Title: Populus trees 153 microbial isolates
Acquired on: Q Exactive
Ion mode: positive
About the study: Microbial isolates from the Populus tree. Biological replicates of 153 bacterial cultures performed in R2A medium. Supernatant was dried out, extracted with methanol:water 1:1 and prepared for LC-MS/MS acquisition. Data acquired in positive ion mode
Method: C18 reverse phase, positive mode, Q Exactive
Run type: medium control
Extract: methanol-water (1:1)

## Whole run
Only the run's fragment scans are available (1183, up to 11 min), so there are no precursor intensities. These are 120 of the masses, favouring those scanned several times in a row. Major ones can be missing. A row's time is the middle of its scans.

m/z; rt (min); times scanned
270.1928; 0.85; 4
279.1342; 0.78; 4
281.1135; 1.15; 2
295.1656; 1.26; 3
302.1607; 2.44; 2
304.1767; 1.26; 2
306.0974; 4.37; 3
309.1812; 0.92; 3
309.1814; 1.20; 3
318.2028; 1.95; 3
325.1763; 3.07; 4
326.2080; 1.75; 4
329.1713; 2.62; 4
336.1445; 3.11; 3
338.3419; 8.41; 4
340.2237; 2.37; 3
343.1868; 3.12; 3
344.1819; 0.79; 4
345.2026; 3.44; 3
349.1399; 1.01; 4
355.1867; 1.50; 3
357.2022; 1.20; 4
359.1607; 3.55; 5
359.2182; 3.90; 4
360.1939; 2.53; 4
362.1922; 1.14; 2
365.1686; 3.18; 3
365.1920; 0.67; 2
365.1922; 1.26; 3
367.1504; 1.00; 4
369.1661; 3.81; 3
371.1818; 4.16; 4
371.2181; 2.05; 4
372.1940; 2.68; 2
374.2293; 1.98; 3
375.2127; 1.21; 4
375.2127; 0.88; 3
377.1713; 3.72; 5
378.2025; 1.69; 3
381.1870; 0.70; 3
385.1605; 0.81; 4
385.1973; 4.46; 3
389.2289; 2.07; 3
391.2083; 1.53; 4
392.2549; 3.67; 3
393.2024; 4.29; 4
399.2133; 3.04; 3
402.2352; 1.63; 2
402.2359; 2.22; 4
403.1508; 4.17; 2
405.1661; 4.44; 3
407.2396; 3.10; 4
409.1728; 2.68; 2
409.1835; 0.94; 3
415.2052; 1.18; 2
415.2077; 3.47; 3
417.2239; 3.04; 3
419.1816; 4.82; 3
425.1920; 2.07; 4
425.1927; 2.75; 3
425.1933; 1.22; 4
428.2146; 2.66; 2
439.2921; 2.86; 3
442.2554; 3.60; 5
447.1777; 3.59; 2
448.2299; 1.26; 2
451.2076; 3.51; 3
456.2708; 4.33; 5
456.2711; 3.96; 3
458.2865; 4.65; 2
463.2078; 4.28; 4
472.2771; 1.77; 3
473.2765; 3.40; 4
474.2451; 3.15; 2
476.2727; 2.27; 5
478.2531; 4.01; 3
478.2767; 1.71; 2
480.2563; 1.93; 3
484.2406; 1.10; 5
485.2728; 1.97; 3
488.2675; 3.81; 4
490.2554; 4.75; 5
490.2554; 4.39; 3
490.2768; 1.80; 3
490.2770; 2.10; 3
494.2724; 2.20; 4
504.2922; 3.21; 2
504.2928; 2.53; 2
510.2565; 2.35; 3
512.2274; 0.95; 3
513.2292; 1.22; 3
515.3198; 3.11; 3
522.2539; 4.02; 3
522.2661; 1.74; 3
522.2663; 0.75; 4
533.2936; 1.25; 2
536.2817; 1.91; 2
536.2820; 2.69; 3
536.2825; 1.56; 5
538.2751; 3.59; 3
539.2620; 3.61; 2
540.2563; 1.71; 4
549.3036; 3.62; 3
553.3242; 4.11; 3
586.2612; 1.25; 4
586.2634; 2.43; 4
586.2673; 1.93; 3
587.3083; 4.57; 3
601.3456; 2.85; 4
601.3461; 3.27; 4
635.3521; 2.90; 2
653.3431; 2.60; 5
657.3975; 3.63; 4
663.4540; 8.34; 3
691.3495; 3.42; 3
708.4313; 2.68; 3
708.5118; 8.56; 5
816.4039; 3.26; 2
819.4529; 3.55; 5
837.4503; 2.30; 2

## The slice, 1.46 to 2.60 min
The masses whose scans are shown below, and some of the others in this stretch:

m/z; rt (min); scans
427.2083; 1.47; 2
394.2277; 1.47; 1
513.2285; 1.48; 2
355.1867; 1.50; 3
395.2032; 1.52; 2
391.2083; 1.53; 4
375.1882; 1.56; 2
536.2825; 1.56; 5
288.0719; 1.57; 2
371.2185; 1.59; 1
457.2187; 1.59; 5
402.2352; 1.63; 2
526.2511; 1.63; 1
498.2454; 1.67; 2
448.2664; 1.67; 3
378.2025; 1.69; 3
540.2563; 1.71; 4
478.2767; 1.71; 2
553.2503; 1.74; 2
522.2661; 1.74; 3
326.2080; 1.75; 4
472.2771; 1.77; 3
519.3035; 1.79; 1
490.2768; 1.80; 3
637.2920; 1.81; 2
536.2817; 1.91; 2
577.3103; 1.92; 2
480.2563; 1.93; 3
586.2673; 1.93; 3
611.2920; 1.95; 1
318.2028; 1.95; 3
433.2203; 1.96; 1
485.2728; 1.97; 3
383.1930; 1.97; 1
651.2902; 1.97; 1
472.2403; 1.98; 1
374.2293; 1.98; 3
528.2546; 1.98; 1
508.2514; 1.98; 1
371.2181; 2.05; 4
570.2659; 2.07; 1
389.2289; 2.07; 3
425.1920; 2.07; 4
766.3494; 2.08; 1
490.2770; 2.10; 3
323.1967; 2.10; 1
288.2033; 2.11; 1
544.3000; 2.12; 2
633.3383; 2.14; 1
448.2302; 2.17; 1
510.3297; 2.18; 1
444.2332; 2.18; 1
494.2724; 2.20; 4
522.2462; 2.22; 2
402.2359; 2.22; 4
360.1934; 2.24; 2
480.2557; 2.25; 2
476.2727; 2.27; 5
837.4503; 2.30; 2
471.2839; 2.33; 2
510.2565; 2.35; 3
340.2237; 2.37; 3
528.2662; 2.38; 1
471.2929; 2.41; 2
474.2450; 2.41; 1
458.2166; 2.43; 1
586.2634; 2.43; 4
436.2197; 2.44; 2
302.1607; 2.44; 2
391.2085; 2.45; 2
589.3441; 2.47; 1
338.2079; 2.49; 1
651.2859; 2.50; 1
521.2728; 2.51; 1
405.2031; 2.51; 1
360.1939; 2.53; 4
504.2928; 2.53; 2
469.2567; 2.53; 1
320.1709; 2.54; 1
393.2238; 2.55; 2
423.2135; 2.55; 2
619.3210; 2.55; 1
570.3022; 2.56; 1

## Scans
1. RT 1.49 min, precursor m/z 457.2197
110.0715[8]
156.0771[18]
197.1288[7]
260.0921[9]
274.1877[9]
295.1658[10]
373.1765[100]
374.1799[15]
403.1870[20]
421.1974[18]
Likely formula C21H32N2O9 ([M+H]+, ion C21H33N2O9+). This scan alone may not settle the call. (p = 0.82).
Peaks:
  421.1974 C21H29N2O7+ (loss of 2 H2O)
  403.1870 C21H27N2O6+ (loss of 3 H2O)
  373.1765 C20H25N2O5+
  295.1658 C15H23N2O4+ (loss of C6H10O5)
  197.1288 C10H17N2O2+

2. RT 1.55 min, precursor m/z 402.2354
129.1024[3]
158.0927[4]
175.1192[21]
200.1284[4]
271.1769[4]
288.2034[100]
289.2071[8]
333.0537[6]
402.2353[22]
Ion formula probably C17H32N5O6+. This scan alone may not settle the call. (p = 0.79).
Peaks:
  402.2353 C17H32N5O6+ (precursor)
  288.2034 C12H26N5O3+ (loss of C5H6O3)
  271.1769 C12H23N4O3+ (loss of C5H9NO3)
  175.1192 C6H15N4O2+

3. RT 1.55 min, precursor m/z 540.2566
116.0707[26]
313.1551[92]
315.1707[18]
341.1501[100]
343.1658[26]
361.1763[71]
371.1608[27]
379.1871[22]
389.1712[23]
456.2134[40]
Likely formula C25H37N3O10 ([M+H]+, ion C25H38N3O10+). (p = 0.88).
Peaks:
  456.2134 C24H30N3O6+
  389.1712 C20H25N2O6+ (loss of C5H13NO4)
  379.1871 C19H27N2O6+ (loss of C6H11NO4)
  361.1763 C19H25N2O5+ (loss of C6H13NO5)
  343.1658 C19H23N2O4+ (loss of C6H15NO6)
  315.1707 C18H23N2O3+
  313.1551 C18H21N2O3+
  116.0707 C5H10NO2+

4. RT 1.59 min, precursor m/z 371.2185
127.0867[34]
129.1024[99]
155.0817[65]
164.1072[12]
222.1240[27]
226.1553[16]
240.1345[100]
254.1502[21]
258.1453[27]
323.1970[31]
Small ions: 164.1072 C10H14NO+, 155.0817 C7H11N2O2+, 127.0867 C6H11N2O+. Formula: undetermined. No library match.

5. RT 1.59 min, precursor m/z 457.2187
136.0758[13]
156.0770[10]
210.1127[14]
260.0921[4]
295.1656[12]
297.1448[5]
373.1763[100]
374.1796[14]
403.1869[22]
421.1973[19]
Likely formula C21H32N2O9 ([M+H]+, ion C21H33N2O9+). (p = 0.84). Likely class: Carboxylic acids and derivatives. This scan alone may not settle the call.
Peaks:
  421.1973 C21H29N2O7+ (loss of 2 H2O)
  403.1869 C21H27N2O6+ (loss of 3 H2O)
  373.1763 C20H25N2O5+
  297.1448 C14H21N2O5+ (loss of C7H12O4)
  295.1656 C15H23N2O4+ (loss of C6H10O5)
  210.1127 C11H16NO3+
  136.0758 C8H10NO+

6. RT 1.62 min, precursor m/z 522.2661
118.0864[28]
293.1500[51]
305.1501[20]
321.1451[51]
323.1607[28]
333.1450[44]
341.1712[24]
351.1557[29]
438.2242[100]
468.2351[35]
Mass differences fit 3 H2O to 468.2351. Small ions: 118.0864 C5H12NO2+. Formula: undetermined. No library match.

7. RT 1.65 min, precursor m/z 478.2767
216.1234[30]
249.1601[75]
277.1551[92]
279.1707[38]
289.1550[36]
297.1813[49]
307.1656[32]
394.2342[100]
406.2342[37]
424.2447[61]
Likely formula C21H39N3O9 ([M+H]+, ion C21H40N3O9+). (p = 0.72).
Peaks:
  424.2447 C21H34N3O6+ (loss of 3 H2O)
  406.2342 C21H32N3O5+
  394.2342 C20H32N3O5+
  297.1813 C15H25N2O4+ (loss of C6H15NO5)
  249.1601 C14H21N2O2+
  216.1234 C10H18NO4+
Possible structures for C21H39N3O9 [M+H]+ (probability):
  CC(C)C(NC(=O)C(NC(=O)C(NCC(=O)C(O)C(O)C(O)CO)C(C)C)C(C)C)C(=O)O (in silico) (12%)
  none of these (88%)

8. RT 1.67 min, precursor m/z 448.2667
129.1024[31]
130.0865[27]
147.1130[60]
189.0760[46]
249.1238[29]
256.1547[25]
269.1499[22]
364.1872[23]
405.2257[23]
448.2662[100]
Small ions: 147.1130 C6H15N2O2+, 130.0865 C6H12NO2+. Tentative formulas, best first: C21H34N7O4+, score 0.14. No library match.

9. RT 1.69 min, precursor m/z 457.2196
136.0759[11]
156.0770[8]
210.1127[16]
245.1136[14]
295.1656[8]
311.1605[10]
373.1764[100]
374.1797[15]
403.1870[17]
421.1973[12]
Mass differences fit 3 H2O to 403.1870. Tentative formulas, best first: C22H29N6O5+, score 0.56. If right, neutral C22H28N6O5, [M+H]+. Assuming C22H29N6O5+: assigned product ions: 421.1973 C22H25N6O3+, 403.1870 C22H23N6O2+, 295.1656 C15H23N2O4+, 245.1136 C10H17N2O5+, 210.1127 C11H16NO3+, 156.0770 C6H10N3O2+, 136.0759 C8H10NO+. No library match.

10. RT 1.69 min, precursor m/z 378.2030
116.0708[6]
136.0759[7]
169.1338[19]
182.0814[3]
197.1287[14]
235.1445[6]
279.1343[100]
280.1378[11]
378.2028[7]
Tentatively Val-Pro-Tyr, CC(C)C(N)C(=O)N1CCCC1C(=O)NC(Cc1ccc(O)cc1)C(=O)O or a related isomer (C19H27N3O5, [M+H]+). (p = 0.63). Likely class: Carboxylic acids and derivatives.
Peaks:
  378.2028 C19H28N3O5+ (precursor)
  279.1343 C14H19N2O4+ (loss of C5H9NO)
  235.1445 C13H19N2O2+ (loss of C6H9NO3)
  197.1287 C10H17N2O2+ (loss of C9H11NO3)
  169.1338 C9H17N2O+
  136.0759 C8H10NO+
  116.0708 C5H10NO2+

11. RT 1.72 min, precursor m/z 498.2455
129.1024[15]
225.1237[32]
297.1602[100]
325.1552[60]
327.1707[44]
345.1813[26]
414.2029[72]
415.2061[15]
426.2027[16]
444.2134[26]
Mass differences fit 3 H2O to 444.2134. Formula: undetermined. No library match.

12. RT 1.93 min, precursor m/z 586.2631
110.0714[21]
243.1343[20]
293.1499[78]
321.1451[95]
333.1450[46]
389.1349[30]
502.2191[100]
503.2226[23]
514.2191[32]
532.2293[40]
Small ions: 110.0714 C5H8N3+. Often a marker: 110.0714 (histidine immonium); isomers are possible. Formula: undetermined. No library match.

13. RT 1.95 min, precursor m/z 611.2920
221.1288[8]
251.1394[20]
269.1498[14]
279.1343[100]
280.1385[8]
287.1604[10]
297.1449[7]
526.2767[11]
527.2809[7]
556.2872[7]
Formula: undetermined. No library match.

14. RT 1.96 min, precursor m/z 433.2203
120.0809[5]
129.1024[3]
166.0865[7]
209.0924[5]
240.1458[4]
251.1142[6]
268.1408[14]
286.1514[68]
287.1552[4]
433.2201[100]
Likely formula C20H28N6O5 ([M+H]+, ion C20H29N6O5+). (p = 0.87). Likely class: Polypeptides.
Peaks:
  433.2201 C20H29N6O5+ (precursor)
  286.1514 C11H20N5O4+ (loss of C9H9NO)
  268.1408 C11H18N5O3+ (loss of C9H11NO2)
  251.1142 C11H15N4O3+ (loss of C9H14N2O2)
  240.1458 C10H18N5O2+ (loss of C10H11NO3)
  209.0924 C10H13N2O3+
  166.0865 C9H12NO2+

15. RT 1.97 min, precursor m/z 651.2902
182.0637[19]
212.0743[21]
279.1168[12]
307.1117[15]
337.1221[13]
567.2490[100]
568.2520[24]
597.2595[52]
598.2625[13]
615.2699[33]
Likely formula C27H46N4O12S ([M+H]+, ion C27H47N4O12S+). (p = 0.73).
Peaks:
  615.2699 C27H43N4O10S+ (loss of 2 H2O)
  597.2595 C27H41N4O9S+ (loss of 3 H2O)
  212.0743 C10H14NO2S+
  182.0637 C9H12NOS+

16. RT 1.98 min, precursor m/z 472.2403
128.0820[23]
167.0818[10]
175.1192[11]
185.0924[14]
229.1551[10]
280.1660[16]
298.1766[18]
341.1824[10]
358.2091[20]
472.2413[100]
Likely formula C20H33N5O8 ([M+H]+, ion C20H34N5O8+). (p = 0.80).
Peaks:
  472.2413 C20H34N5O8+ (precursor)
  358.2091 C15H28N5O5+ (loss of C5H6O3)
  341.1824 C15H25N4O5+ (loss of C5H9NO3)
  298.1766 C14H24N3O4+ (loss of C6H10N2O4)
  280.1660 C14H22N3O3+ (loss of C6H12N2O5)
  229.1551 C11H21N2O3+
  185.0924 C8H13N2O3+
  175.1192 C6H15N4O2+
  167.0818 C8H11N2O2+
  128.0820 C5H10N3O+

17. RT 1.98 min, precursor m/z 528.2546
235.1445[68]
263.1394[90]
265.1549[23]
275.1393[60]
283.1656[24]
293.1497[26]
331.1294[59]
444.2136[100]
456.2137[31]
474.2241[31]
Mass differences fit 3 H2O to 474.2241. Formula: undetermined. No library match.

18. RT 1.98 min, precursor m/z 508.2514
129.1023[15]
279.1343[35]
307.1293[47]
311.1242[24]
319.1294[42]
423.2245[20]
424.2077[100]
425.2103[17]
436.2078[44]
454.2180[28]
Ion formula probably C22H34N7O7+. The call may need more than this one scan. (p = 0.50).
Peaks:
  454.2180 C19H30N6O7+•
  424.2077 C20H30N3O7+ (loss of C2H4N4)
  423.2245 C20H31N4O6+ (loss of C2H3N3O)
  319.1294 C16H19N2O5+ (loss of C6H15N5O2)
  311.1242 C14H19N2O6+ (loss of C8H15N5O)
  307.1293 C15H19N2O5+
  279.1343 C14H19N2O4+

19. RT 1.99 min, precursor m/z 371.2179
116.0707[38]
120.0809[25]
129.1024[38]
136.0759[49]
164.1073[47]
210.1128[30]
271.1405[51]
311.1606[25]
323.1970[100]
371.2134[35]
Ion formula probably C18H31N2O6+. (p = 0.72).
Peaks:
  323.1970 C17H27N2O4+ (loss of CH4O2)
  311.1606 C15H23N2O5+ (loss of C3H8O)
  210.1128 C11H16NO3+ (loss of C7H15NO3)
  164.1073 C10H14NO+
  136.0759 C8H10NO+
  116.0707 C5H10NO2+

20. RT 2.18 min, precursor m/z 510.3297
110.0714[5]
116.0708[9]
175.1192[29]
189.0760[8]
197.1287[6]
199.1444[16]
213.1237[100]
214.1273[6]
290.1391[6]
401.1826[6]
Tentatively CC(C)C(N)C(=O)NC(C(=O)NC(C(=O)N1CCCC1C(=O)N1CCCC1C(=O)O)C(C)C)C(C)C or a related isomer (C25H43N5O6, [M+H]+). (p = 0.51). Likely class: Polypeptides.
Peaks:
  290.1391 C16H20NO4+
  213.1237 C10H17N2O3+
  199.1444 C10H19N2O2+
  197.1287 C10H17N2O2+
  189.0760 C8H13O5+
  175.1192 C6H15N4O2+
  116.0708 C5H10NO2+
  110.0714 C5H8N3+
Possible structures for C25H43N5O6 [M+H]+ (probability):
  CC(C)C(N)C(=O)NC(C(=O)NC(C(=O)N1CCCC1C(=O)N1CCCC1C(=O)O)C(C)C)C(C)C (27%)
  none of these (73%)

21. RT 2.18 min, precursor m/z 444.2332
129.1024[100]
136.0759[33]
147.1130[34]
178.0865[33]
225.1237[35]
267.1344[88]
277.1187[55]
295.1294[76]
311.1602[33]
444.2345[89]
Likely formula C20H33N3O8 ([M+H]+, ion C20H34N3O8+). (p = 0.83).
Peaks:
  444.2345 C20H34N3O8+ (precursor)
  311.1602 C15H23N2O5+ (loss of C5H11NO3)
  295.1294 C14H19N2O5+ (loss of C6H15NO3)
  267.1344 C13H19N2O4+ (loss of C7H15NO4)
  225.1237 C11H17N2O3+
  178.0865 C10H12NO2+
  147.1130 C6H15N2O2+
  136.0759 C8H10NO+

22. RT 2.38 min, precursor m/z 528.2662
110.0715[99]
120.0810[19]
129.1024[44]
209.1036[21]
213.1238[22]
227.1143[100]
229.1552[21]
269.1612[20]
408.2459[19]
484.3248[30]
Small ions: 110.0715 C5H8N3+. Often a marker: 110.0715 (histidine immonium); isomers are possible. Tentative formulas, best first: C23H38N5O9+, score 0.15. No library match.

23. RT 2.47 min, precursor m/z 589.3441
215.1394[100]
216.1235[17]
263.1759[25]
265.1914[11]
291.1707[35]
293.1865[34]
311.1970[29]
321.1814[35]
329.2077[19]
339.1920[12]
Tentative formulas, best first: C27H49N4O10+, score 0.39. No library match.

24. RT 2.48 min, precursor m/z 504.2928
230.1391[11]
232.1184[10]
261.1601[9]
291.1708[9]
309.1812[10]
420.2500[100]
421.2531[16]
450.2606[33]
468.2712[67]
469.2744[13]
Mass differences fit 2 H2O to 468.2712, 3 H2O to 450.2606. Tentative formulas, best first: C23H42N3O9+, score 0.17. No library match.

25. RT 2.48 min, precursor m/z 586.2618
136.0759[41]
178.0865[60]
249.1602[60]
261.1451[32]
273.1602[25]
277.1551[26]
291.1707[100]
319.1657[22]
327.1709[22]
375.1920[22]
Ion formula probably C26H40N3O12+. (p = 0.55).
Peaks:
  375.1920 C20H27N2O5+
  327.1709 C19H23N2O3+
  319.1657 C17H23N2O4+
  291.1707 C16H23N2O3+
  277.1551 C15H21N2O3+
  273.1602 C16H21N2O2+
  261.1451 C11H21N2O5+
  249.1602 C14H21N2O2+
  178.0865 C10H12NO2+
  136.0759 C8H10NO+

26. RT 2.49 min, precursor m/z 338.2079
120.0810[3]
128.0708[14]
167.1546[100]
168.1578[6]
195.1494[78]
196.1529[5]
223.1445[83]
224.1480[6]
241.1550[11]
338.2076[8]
Likely formula C17H27N3O4 ([M+H]+, ion C17H28N3O4+). (p = 0.89). Likely class: Carboxylic acids and derivatives.
Peaks:
  338.2076 C17H28N3O4+ (precursor)
  241.1550 C12H21N2O3+ (loss of C5H7NO)
  223.1445 C12H19N2O2+ (loss of C5H9NO2)
  195.1494 C11H19N2O+ (loss of C6H9NO3)
  167.1546 C10H19N2+ (loss of C7H9NO4)
  128.0708 C6H10NO2+

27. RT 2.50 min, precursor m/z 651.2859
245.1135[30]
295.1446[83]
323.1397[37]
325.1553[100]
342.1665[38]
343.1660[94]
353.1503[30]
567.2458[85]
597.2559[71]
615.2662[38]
Likely formula C30H42N4O12 ([M+H]+, ion C30H43N4O12+). (p = 0.77).
Peaks:
  615.2662 C30H39N4O10+ (loss of 2 H2O)
  597.2559 C30H37N4O9+ (loss of 3 H2O)
  353.1503 C20H21N2O4+
  343.1660 C19H23N2O4+
  342.1665 C15H24N3O6+
  325.1553 C19H21N2O3+
  323.1397 C19H19N2O3+
  295.1446 C18H19N2O2+
  245.1135 C10H17N2O5+

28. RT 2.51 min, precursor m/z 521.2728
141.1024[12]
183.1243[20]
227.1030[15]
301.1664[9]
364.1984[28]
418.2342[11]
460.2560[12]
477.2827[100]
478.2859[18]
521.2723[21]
Ion formula probably C24H37N6O7+. (p = 0.60).
Peaks:
  521.2723 C24H37N6O7+ (precursor)
  477.2827 C23H37N6O5+ (loss of CO2)
  460.2560 C23H34N5O5+ (loss of CH3NO2)
  418.2342 C22H32N3O5+ (loss of C2H5N3O2)
  364.1984 C17H26N5O4+ (loss of C7H11NO3)
  301.1664 C16H21N4O2+
  227.1030 C10H15N2O4+
  183.1243 C8H15N4O+
  141.1024 C7H13N2O+

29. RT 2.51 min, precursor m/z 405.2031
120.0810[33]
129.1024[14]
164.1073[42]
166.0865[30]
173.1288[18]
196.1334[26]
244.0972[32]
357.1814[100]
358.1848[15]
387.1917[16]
Likely formula C21H28N2O6 ([M+H]+, ion C21H29N2O6+). (p = 0.74).
Peaks:
  387.1917 C21H27N2O5+ (loss of H2O)
  357.1814 C20H25N2O4+ (loss of CH4O2)
  244.0972 C14H14NO3+ (loss of C7H15NO3)
  196.1334 C11H18NO2+
  173.1288 C8H17N2O2+
  166.0865 C9H12NO2+
  164.1073 C10H14NO+

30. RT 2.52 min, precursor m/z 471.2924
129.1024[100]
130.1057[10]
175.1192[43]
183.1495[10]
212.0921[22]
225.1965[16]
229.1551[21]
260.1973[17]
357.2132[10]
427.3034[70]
Ion formula probably C21H39N6O6+. (p = 0.57).
Peaks:
  427.3034 C20H39N6O4+ (loss of CO2)
  357.2132 C16H29N4O5+ (loss of C5H10N2O)
  260.1973 C12H26N3O3+
  229.1551 C11H21N2O3+
  225.1965 C13H25N2O+
  212.0921 C10H14NO4+
  183.1495 C10H19N2O+
  175.1192 C6H15N4O2+

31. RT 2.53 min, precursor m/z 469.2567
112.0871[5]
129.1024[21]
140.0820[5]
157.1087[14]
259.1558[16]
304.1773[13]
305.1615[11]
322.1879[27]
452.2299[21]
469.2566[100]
Tentatively Arg-Phe-Phe, NC(N)=NCCCC(N)C(=O)NC(Cc1ccccc1)C(=O)NC(Cc1ccccc1)C(=O)O or a related isomer (C24H32N6O4, [M+H]+). (p = 0.52). Likely class: Polypeptides.
Peaks:
  469.2566 C24H33N6O4+ (precursor)
  452.2299 C24H30N5O4+ (loss of NH3)
  322.1879 C15H24N5O3+ (loss of C9H9NO)
  305.1615 C15H21N4O3+ (loss of C9H12N2O)
  304.1773 C15H22N5O2+ (loss of C9H11NO2)
  259.1558 C14H19N4O+
  157.1087 C6H13N4O+
  140.0820 C6H10N3O+
  112.0871 C5H10N3+
Possible structures for C24H32N6O4 [M+H]+ (probability):
  Arg-Phe-Phe, NC(N)=NCCCC(N)C(=O)NC(Cc1ccccc1)C(=O)NC(Cc1ccccc1)C(=O)O (39%)
  Phe-Arg-Phe, NC(N)=NCCCC(NC(=O)C(N)Cc1ccccc1)C(=O)NC(Cc1ccccc1)C(=O)O (5%)
  none of these (56%)

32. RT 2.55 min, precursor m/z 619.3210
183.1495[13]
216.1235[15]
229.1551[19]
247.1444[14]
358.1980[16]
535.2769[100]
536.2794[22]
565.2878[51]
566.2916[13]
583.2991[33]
Mass differences fit 2 H2O to 583.2991. Formula: undetermined. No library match.

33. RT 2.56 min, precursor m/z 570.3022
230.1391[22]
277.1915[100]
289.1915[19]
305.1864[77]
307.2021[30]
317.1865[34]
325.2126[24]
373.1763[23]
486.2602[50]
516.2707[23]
Mass differences fit 3 H2O to 516.2707. Formula: undetermined. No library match.

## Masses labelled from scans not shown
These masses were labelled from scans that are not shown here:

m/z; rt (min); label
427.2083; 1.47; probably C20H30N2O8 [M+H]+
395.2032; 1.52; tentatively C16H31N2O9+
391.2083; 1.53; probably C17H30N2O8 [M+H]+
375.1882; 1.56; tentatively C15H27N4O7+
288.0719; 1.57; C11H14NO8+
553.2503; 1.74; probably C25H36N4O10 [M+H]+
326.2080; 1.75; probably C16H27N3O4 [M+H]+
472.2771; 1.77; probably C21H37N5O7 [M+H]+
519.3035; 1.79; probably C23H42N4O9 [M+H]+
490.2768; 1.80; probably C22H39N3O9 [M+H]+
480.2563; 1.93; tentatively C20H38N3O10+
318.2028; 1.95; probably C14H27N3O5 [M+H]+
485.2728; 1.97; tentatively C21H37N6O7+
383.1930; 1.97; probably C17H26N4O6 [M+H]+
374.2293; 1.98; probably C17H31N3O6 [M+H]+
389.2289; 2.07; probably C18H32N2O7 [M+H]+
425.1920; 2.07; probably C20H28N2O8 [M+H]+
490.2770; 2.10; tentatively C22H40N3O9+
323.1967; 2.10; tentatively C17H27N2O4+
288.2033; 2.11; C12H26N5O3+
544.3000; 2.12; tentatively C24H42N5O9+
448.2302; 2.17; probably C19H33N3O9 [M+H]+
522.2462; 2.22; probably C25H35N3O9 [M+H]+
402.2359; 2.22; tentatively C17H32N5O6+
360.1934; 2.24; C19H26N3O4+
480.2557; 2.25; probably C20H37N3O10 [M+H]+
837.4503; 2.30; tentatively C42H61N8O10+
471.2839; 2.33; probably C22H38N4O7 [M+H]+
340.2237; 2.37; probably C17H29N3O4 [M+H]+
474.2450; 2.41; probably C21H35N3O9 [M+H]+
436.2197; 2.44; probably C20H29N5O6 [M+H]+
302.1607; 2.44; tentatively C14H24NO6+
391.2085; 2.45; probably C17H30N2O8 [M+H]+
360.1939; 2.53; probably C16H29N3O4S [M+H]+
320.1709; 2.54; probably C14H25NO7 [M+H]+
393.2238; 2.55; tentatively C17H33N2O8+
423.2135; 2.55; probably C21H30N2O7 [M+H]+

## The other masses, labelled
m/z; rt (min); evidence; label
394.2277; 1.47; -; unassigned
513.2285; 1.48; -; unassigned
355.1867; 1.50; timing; probably [M+H-2H2O]+ of the molecule that gives 391.2083 (C17H30N2O8)
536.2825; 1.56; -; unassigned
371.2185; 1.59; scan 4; unassigned
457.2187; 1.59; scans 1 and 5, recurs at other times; probably C21H32N2O9 [M+H]+ (perhaps background, or a peak's tail)
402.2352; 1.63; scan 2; tentatively C17H32N5O6+
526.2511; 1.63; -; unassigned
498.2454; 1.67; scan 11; unassigned
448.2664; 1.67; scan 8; unassigned
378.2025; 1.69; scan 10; tentatively Val-Pro-Tyr or an isomer, C19H27N3O5 [M+H]+
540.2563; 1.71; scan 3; probably C25H37N3O10 [M+H]+
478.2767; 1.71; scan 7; probably C21H39N3O9 [M+H]+
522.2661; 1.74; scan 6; unassigned
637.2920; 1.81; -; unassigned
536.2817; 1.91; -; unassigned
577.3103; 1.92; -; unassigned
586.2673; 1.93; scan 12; unassigned
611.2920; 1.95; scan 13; unassigned
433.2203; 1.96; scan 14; probably C20H28N6O5 [M+H]+
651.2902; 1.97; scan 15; probably C27H46N4O12S [M+H]+
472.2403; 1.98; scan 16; probably C20H33N5O8 [M+H]+
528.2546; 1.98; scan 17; unassigned
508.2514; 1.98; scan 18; tentatively C22H34N7O7+
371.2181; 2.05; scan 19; tentatively C18H31N2O6+
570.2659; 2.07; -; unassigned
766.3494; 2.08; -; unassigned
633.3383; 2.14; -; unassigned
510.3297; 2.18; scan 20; tentatively CC(C)C(N)C(=O)NC(C(=O)NC(C(=O)N1CCCC1C(=O)N1CCCC1C(=O)O)C(C)C)C(C)C or an isomer, C25H43N5O6 [M+H]+
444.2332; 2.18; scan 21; probably C20H33N3O8 [M+H]+
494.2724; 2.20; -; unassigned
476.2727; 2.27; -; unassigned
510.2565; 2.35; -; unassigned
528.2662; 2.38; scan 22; unassigned
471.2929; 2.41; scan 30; tentatively C21H39N6O6+
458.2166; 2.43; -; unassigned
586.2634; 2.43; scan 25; tentatively C26H40N3O12+
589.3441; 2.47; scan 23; unassigned
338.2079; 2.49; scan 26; probably C17H27N3O4 [M+H]+
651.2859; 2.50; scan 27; probably C30H42N4O12 [M+H]+
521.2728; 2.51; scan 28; tentatively C24H37N6O7+
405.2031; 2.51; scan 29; probably C21H28N2O6 [M+H]+
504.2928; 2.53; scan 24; unassigned
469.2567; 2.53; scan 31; tentatively Arg-Phe-Phe or an isomer, C24H32N6O4 [M+H]+
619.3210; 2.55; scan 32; unassigned
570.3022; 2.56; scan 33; unassigned

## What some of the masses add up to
- At 1.53 min, 2 masses probably come from one molecule, C17H30N2O8: 391.2083 [M+H]+ and 355.1867 [M+H-2H2O]+.